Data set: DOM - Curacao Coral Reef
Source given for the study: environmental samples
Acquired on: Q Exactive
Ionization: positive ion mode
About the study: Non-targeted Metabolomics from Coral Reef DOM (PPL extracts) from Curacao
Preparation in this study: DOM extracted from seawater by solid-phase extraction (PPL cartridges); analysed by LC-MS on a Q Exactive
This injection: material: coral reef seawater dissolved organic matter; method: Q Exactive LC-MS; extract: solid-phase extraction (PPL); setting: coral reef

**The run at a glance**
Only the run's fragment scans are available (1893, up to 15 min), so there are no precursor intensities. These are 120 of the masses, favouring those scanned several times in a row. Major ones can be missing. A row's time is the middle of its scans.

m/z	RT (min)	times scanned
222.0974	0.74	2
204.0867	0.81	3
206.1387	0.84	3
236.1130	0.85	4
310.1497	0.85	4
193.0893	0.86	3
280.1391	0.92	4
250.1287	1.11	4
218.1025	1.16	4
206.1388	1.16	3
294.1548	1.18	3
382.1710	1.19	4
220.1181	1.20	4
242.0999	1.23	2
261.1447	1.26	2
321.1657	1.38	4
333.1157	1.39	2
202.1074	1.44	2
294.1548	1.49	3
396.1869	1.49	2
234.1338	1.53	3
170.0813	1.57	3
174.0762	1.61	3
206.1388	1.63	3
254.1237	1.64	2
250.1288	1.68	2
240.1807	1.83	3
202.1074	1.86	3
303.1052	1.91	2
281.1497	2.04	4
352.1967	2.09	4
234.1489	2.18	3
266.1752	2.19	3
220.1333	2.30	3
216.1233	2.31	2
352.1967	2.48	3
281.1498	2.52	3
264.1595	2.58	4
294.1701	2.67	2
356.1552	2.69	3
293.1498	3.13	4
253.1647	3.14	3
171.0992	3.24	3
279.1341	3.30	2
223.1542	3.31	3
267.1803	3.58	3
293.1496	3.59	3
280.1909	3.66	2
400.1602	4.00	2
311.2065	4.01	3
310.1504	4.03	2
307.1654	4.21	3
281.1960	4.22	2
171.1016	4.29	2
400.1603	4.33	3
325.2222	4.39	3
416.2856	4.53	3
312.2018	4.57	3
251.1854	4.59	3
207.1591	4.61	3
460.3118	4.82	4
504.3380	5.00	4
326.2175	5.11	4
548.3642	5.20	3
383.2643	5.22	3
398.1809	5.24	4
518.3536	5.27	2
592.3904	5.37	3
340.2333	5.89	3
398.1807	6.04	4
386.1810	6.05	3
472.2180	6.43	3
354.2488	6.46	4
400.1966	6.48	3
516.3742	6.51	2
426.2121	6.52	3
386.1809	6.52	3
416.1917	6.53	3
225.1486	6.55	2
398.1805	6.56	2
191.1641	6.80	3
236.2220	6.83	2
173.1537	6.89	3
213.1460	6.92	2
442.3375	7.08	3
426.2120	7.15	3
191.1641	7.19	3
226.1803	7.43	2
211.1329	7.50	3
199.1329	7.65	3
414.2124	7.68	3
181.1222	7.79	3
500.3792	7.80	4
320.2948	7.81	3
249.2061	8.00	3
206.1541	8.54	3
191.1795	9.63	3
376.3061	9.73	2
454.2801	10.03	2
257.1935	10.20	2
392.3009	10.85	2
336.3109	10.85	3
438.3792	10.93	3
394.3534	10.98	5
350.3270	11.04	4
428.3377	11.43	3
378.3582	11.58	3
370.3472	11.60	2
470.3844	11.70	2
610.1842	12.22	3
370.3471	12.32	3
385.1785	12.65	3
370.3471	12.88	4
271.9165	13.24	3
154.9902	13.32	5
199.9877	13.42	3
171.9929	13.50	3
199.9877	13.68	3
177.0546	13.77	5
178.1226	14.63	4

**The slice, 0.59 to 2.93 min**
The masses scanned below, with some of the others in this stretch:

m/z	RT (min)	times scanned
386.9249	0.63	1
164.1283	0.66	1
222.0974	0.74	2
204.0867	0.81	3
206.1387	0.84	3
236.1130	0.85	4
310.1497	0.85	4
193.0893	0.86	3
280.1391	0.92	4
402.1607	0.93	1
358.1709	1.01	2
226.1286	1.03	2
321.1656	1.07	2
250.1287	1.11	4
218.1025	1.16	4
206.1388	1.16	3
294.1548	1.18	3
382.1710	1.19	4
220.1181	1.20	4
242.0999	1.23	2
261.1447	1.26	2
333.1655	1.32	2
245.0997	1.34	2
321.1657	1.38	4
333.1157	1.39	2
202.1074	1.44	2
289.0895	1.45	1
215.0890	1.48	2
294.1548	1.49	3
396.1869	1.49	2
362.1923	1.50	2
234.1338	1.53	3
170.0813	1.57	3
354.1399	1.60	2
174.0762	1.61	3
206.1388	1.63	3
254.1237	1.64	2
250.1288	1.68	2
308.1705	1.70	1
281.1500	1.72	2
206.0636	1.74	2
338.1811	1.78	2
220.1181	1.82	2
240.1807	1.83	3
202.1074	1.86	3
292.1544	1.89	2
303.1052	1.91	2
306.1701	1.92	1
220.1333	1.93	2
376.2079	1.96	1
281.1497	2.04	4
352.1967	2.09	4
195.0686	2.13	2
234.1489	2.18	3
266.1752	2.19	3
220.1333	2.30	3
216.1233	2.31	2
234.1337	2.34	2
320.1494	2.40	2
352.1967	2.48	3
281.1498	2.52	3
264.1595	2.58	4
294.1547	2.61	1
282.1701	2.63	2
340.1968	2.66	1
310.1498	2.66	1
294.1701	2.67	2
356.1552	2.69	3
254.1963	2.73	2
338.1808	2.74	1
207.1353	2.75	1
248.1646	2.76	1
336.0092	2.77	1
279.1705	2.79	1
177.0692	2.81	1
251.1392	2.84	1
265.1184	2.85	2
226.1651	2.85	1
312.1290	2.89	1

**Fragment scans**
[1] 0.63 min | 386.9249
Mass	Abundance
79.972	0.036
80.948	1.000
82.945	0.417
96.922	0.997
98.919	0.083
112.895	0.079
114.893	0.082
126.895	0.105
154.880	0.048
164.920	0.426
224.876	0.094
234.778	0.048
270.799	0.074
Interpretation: Likely inorganic or metal-containing ion.

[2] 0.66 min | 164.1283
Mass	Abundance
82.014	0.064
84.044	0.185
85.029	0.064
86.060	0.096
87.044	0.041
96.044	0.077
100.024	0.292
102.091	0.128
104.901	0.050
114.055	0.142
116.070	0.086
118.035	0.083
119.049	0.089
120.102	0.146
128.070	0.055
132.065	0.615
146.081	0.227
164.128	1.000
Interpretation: Ion C7H18NO3+, likely [M]+ of C7H18NO3; structure open.

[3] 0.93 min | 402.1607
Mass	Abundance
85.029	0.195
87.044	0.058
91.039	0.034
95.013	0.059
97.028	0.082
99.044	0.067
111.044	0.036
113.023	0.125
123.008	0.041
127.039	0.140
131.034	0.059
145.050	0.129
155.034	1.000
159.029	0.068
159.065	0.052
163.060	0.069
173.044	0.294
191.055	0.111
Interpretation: [M+NH4]+ of C14H24O12; a weak lead is COC(=O)C1OC(OC)C(O)C(O)C1OC1OC(CO)C(O)C(O)C1O or something close to it. Likely class: Organooxygen compounds.

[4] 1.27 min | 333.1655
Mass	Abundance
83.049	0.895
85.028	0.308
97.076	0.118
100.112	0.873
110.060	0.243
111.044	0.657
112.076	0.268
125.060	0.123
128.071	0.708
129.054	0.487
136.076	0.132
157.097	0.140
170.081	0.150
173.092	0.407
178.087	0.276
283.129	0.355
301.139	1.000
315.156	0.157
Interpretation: Ion C14H25N2O7+, likely [M+H]+ of C14H24N2O7; structure open.

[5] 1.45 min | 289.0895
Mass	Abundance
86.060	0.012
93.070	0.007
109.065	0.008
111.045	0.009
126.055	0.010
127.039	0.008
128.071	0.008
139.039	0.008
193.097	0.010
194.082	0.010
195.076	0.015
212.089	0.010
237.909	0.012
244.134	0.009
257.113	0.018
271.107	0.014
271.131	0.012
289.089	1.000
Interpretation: The ion is C10H18NaO8+. Another ion of the same compound would help confirm this.

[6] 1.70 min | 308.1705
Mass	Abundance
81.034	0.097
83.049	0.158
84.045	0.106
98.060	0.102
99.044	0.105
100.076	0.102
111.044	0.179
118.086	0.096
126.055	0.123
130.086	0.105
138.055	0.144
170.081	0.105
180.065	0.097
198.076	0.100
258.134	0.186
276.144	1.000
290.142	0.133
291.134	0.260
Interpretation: Tentative composition C13H26NO7+.

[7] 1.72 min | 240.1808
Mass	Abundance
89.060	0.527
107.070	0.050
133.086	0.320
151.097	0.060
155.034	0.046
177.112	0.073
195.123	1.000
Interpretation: Peaks explained: 195.123 C8H19O5+, 177.112 C8H17O4+, 151.097 C6H15O4+, 89.060 C4H9O2+. Likely 3,6,9,12-Tetraoxatetradecan-1-ol, CCOCCOCCOCCOCCO (C10H22O5, [M+NH4]+).
Chance of each structure for C10H22O5 [M+NH4]+:
  3,6,9,12-Tetraoxatetradecan-1-ol, CCOCCOCCOCCOCCO, p=0.73
  something else, p=0.27

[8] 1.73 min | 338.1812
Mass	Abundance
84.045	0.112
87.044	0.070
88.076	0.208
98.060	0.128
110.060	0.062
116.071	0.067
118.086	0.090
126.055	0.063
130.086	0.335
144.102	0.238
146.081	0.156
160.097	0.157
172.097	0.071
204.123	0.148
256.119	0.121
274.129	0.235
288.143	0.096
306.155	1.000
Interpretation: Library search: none. Ranked ion formulas (unconfirmed): C14H28NO8+ 0.87. Assuming C14H28NO8+: peaks explained: 306.155 C13H24NO7+, 274.129 C12H20NO6+, 204.123 C9H18NO4+, 160.097 C7H14NO3+. Precursor loses CH4O to 306.155.

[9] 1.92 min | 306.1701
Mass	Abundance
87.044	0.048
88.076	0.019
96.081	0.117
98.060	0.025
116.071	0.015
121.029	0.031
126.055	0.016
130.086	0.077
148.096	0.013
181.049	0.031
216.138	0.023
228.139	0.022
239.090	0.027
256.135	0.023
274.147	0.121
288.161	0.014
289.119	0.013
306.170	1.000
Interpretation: The ion is C17H24NO4+.

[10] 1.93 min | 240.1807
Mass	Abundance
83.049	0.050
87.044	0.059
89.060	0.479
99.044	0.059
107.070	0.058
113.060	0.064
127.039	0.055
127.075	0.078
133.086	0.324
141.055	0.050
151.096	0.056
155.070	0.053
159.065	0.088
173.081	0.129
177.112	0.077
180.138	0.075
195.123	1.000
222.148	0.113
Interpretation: Ion C10H26NO5+, likely [M+NH4]+ of C10H22O5; structure open.
Chance of each structure for C10H22O5 [M+NH4]+:
  3,6,9,12-Tetraoxatetradecan-1-ol, CCOCCOCCOCCOCCO, p=0.43
  something else, p=0.57

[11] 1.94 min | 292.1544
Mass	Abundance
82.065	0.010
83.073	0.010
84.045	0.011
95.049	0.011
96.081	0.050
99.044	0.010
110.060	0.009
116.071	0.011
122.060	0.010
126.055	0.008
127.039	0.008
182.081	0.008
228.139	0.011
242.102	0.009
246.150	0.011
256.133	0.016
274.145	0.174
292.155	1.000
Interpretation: Ion C16H22NO4+, likely [M+H]+ of C16H21NO4; structure open.
Chance of each structure for C16H21NO4 [M+H]+:
  O=C1CC2CC3C(=O)C4(O)N5CCCC13C4(C2)C(O)CC5, p=0.19
  CC1(O)CC(=O)C23CCC4N5CCC(O5)C42C(=O)CC3C1, p=0.07
  O=C1C=C2C(O)(CCCN3CCC4=CCC(O)CC423)CO1, p=0.06
  CC1CC2C(=O)C(O)=C3C=CC[N+]4([O-])CCCC2(O)C34C1, p=0.04
  something else, p=0.64

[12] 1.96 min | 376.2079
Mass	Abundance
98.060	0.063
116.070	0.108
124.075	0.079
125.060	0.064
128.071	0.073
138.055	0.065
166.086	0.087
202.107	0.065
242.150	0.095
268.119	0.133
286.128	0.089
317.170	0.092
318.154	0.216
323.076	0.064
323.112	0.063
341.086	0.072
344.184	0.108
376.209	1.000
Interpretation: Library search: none. Formula: undetermined. By mass alone: 166.086 C9H12NO2+, 138.055 C7H8NO2+, 128.071 C6H10NO2+, 124.075 C7H10NO+, 116.070 C5H10NO2+.

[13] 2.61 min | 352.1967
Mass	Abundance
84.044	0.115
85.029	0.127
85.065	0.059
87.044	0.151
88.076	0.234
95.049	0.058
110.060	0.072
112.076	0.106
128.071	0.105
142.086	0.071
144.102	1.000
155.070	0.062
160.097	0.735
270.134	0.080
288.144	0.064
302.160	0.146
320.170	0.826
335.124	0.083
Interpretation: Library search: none. Ranked ion formulas (unconfirmed): C15H30NO8+ 0.88. Precursor loses CH4O to 320.170. By mass alone: 160.097 C7H14NO3+, 144.102 C7H14NO2+, 88.076 C4H10NO+, 87.044 C4H7O2+, 85.029 C4H5O2+.

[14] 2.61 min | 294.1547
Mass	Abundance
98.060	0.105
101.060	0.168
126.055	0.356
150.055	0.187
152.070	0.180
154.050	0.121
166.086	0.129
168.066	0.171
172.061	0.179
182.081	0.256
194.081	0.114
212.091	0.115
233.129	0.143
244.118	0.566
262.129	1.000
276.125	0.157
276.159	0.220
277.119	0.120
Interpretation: Ion C12H24NO7+, likely [M+H]+ of C12H23NO7; structure open. Likely class: Organooxygen compounds.

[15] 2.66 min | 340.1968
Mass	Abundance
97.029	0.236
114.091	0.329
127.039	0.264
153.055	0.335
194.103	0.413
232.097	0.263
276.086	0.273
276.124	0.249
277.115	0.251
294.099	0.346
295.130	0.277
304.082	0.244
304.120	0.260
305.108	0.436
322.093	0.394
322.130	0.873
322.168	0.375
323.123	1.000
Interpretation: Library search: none. Formula: undetermined. By mass alone: 127.039 C6H7O3+, 114.091 C6H12NO+, 97.029 C5H5O2+.

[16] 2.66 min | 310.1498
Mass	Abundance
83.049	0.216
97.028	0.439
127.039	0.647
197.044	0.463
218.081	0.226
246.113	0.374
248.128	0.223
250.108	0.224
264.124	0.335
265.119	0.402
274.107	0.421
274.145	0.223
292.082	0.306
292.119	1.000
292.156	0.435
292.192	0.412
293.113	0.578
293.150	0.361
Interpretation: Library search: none. Formula: undetermined. By mass alone: 97.028 C5H5O2+, 83.049 C5H7O+.

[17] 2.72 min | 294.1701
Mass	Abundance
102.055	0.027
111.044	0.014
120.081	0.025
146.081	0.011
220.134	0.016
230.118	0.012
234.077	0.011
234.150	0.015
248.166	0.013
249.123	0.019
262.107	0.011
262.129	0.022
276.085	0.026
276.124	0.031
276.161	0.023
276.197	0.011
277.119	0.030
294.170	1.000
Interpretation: Tentative composition C16H24NO4+.

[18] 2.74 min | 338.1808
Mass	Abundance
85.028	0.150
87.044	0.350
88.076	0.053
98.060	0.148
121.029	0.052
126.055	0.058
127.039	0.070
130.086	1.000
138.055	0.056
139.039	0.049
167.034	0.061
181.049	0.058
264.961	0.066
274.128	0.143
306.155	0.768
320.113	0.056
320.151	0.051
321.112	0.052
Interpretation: Ion C14H28NO8+, likely [M+H]+ of C14H27NO8; structure open. This scan alone may not settle the call.

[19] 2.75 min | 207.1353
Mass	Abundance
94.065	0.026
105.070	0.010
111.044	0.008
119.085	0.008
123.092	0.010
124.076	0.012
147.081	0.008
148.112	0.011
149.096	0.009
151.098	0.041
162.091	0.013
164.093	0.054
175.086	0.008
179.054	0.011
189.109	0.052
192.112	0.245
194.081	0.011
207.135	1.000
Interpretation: Assigned ions: 164.093 C7H10N5+, 151.098 C7H11N4+, 94.065 C6H8N+. Tentative composition C9H15N6+.

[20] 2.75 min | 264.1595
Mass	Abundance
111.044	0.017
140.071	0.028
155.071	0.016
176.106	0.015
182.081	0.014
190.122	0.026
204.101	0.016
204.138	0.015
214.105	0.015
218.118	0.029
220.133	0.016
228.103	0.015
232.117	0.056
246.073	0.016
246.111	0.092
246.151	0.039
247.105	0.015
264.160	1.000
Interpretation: Fragment formulas: 218.118 C13H16NO2+, 204.101 C12H14NO2+, 190.122 C12H16NO+, 155.071 C8H11O3+, 140.071 C7H10NO2+, 111.044 C6H7O2+. Tentative composition C15H22NO3+.

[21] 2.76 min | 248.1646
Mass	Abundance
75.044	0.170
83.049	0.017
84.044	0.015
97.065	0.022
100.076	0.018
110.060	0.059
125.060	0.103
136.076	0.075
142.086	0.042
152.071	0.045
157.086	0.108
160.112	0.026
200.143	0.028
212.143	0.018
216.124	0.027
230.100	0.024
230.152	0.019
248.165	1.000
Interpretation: The ion is C15H22NO2+.

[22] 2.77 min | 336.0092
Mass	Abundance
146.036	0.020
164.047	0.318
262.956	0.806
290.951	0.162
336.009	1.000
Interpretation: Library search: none. Ranked ion formulas (unconfirmed): C8H12NNaO10P+ 0.44; C15H11ClNO4S+ 0.13. Precursor loses C2H7N to 290.951.

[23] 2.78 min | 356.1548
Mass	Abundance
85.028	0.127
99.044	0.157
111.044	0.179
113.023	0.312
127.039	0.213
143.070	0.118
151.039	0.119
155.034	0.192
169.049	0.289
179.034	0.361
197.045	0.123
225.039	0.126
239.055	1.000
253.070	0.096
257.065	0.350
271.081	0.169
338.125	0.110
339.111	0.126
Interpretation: Fragment formulas: 239.055 C11H11O6+, 179.034 C9H7O4+. Ion C13H26NO10+, likely [M+NH4]+ of C13H22O10; structure open.

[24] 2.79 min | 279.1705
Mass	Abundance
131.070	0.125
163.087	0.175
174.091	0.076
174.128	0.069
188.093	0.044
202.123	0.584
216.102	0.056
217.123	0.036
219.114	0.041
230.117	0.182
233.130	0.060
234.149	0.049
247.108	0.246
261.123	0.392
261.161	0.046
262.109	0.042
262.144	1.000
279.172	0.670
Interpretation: The ion is C15H23N2O3+.

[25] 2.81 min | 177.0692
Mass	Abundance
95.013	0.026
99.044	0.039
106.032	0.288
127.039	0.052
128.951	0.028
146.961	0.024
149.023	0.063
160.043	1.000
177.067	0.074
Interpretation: Ion C6H13N2O2S+, likely [M+H]+ of C6H12N2O2S; structure open.

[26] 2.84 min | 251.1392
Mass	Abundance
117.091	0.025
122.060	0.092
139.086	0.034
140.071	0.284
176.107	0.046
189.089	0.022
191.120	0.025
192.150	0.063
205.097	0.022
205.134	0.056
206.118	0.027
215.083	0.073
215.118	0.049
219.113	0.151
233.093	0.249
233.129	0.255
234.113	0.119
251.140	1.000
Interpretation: Ion C13H19N2O3+, likely [M+H]+ of C13H18N2O3; structure open.
Chance of each structure for C13H18N2O3 [M+H]+:
  Cladosin C (major tautomer), CC(C)=C1NC(=O)C(C(=N)C=CCC(C)O)=C1O, p=0.14
  something else, p=0.86

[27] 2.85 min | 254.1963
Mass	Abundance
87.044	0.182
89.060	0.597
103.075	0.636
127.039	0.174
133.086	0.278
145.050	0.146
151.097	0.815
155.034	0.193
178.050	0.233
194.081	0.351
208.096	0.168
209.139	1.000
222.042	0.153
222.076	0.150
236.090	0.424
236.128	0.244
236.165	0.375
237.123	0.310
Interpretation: Ion C11H28NO5+, likely [M+NH4]+ of C11H24O5; structure open.

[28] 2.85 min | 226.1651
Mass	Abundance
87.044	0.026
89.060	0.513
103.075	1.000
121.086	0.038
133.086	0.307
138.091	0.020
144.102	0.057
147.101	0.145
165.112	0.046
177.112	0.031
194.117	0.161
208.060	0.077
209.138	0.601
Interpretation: Likely COCCOCCOCCOCCO (C9H20O5, [M+NH4]+).
Chance of each structure for C9H20O5 [M+NH4]+:
  COCCOCCOCCOCCO, p=0.71
  something else, p=0.29

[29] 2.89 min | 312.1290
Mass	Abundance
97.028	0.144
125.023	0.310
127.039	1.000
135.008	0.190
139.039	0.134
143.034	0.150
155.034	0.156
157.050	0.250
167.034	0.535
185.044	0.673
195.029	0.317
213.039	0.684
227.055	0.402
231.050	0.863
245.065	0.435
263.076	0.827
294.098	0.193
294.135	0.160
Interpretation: Ion C11H22NO9+, likely [M+NH4]+ of C11H18O9; structure open.

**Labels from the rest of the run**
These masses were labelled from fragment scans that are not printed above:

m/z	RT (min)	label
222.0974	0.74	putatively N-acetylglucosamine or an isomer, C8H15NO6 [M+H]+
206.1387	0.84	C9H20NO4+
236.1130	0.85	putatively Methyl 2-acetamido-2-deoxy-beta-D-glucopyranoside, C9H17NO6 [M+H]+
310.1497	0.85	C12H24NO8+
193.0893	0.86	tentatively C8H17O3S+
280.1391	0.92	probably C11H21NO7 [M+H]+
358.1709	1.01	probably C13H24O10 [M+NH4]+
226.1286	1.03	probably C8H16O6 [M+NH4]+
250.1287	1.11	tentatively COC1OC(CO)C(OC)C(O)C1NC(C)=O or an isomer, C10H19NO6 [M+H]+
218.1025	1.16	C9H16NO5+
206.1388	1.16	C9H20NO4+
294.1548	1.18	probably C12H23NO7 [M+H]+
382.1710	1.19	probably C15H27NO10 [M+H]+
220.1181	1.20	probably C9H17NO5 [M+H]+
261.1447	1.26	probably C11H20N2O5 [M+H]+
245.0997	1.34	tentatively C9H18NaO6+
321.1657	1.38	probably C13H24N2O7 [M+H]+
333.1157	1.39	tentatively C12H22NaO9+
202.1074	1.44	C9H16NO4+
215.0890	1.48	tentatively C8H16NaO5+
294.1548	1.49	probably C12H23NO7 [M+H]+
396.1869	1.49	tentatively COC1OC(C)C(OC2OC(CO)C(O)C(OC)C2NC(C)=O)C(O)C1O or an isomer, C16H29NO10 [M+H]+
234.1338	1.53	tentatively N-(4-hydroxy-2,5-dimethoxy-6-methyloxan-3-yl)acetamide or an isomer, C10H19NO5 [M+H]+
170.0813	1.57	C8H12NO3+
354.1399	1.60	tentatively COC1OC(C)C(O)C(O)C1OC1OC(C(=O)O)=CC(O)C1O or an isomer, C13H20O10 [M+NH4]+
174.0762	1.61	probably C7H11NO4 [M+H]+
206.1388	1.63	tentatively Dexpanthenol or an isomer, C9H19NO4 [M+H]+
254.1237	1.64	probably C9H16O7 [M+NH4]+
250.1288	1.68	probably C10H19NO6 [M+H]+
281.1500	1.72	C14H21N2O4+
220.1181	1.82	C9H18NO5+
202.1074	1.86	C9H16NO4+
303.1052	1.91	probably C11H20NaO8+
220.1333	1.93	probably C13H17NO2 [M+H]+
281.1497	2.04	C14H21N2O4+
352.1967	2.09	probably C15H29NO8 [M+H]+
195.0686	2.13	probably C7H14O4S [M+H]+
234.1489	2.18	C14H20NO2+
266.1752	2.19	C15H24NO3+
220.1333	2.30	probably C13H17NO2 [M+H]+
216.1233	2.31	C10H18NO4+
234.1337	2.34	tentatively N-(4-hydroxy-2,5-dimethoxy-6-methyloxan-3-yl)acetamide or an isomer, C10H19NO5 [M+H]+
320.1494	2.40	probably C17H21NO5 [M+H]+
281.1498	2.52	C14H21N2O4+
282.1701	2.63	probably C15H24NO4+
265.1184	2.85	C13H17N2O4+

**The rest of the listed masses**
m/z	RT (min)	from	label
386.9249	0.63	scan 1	probably an inorganic or metal-containing ion
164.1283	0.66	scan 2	probably C7H18NO3 [M]+
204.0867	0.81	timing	probably [M+H-H2O]+ of the molecule that gives 222.0974 (putatively N-acetylglucosamine or an isomer)
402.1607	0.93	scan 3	tentatively COC(=O)C1OC(OC)C(O)C(O)C1OC1OC(CO)C(O)C(O)C1O or an isomer, C14H24O12 [M+NH4]+
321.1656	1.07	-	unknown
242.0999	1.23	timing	probably [M+Na]+ of the molecule that gives 220.1181 (C9H17NO5)
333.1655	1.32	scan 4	probably C14H24N2O7 [M+H]+
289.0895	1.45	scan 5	probably C10H18NaO8+
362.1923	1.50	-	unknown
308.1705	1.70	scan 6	tentatively C13H26NO7+
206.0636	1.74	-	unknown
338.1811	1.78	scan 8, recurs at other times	unknown (perhaps background, or a peak's tail)
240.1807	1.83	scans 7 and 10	likely 3,6,9,12-Tetraoxatetradecan-1-ol, C10H22O5 [M+NH4]+, usually a lab contaminant
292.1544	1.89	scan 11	probably C16H21NO4 [M+H]+
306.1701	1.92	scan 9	C17H24NO4+
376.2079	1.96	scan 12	unknown
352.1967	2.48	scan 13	unknown
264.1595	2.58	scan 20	tentatively C15H22NO3+
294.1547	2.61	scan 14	probably C12H23NO7 [M+H]+
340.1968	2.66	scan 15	unknown
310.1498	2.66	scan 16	unknown
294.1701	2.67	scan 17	tentatively C16H24NO4+
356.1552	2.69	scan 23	probably C13H22O10 [M+NH4]+
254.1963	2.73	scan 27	probably C11H24O5 [M+NH4]+
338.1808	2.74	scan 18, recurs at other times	probably C14H27NO8 [M+H]+ (perhaps background, or a peak's tail)
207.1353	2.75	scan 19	tentatively C9H15N6+
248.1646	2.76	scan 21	C15H22NO2+
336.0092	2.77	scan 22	unknown
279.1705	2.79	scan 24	C15H23N2O3+
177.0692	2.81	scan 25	probably C6H12N2O2S [M+H]+
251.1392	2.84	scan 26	probably C13H18N2O3 [M+H]+
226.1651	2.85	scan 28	likely COCCOCCOCCOCCO, C9H20O5 [M+NH4]+, usually a lab contaminant
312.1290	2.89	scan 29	probably C11H18O9 [M+NH4]+

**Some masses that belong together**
- At 0.74 min, 2 masses probably come from one molecule, putatively N-acetylglucosamine or an isomer (C8H15NO6): 222.0974 [M+H]+ and 204.0867 [M+H-H2O]+.
- At 1.20 min, 2 masses probably come from one molecule, C9H17NO5: 220.1181 [M+H]+ and 242.0999 [M+Na]+.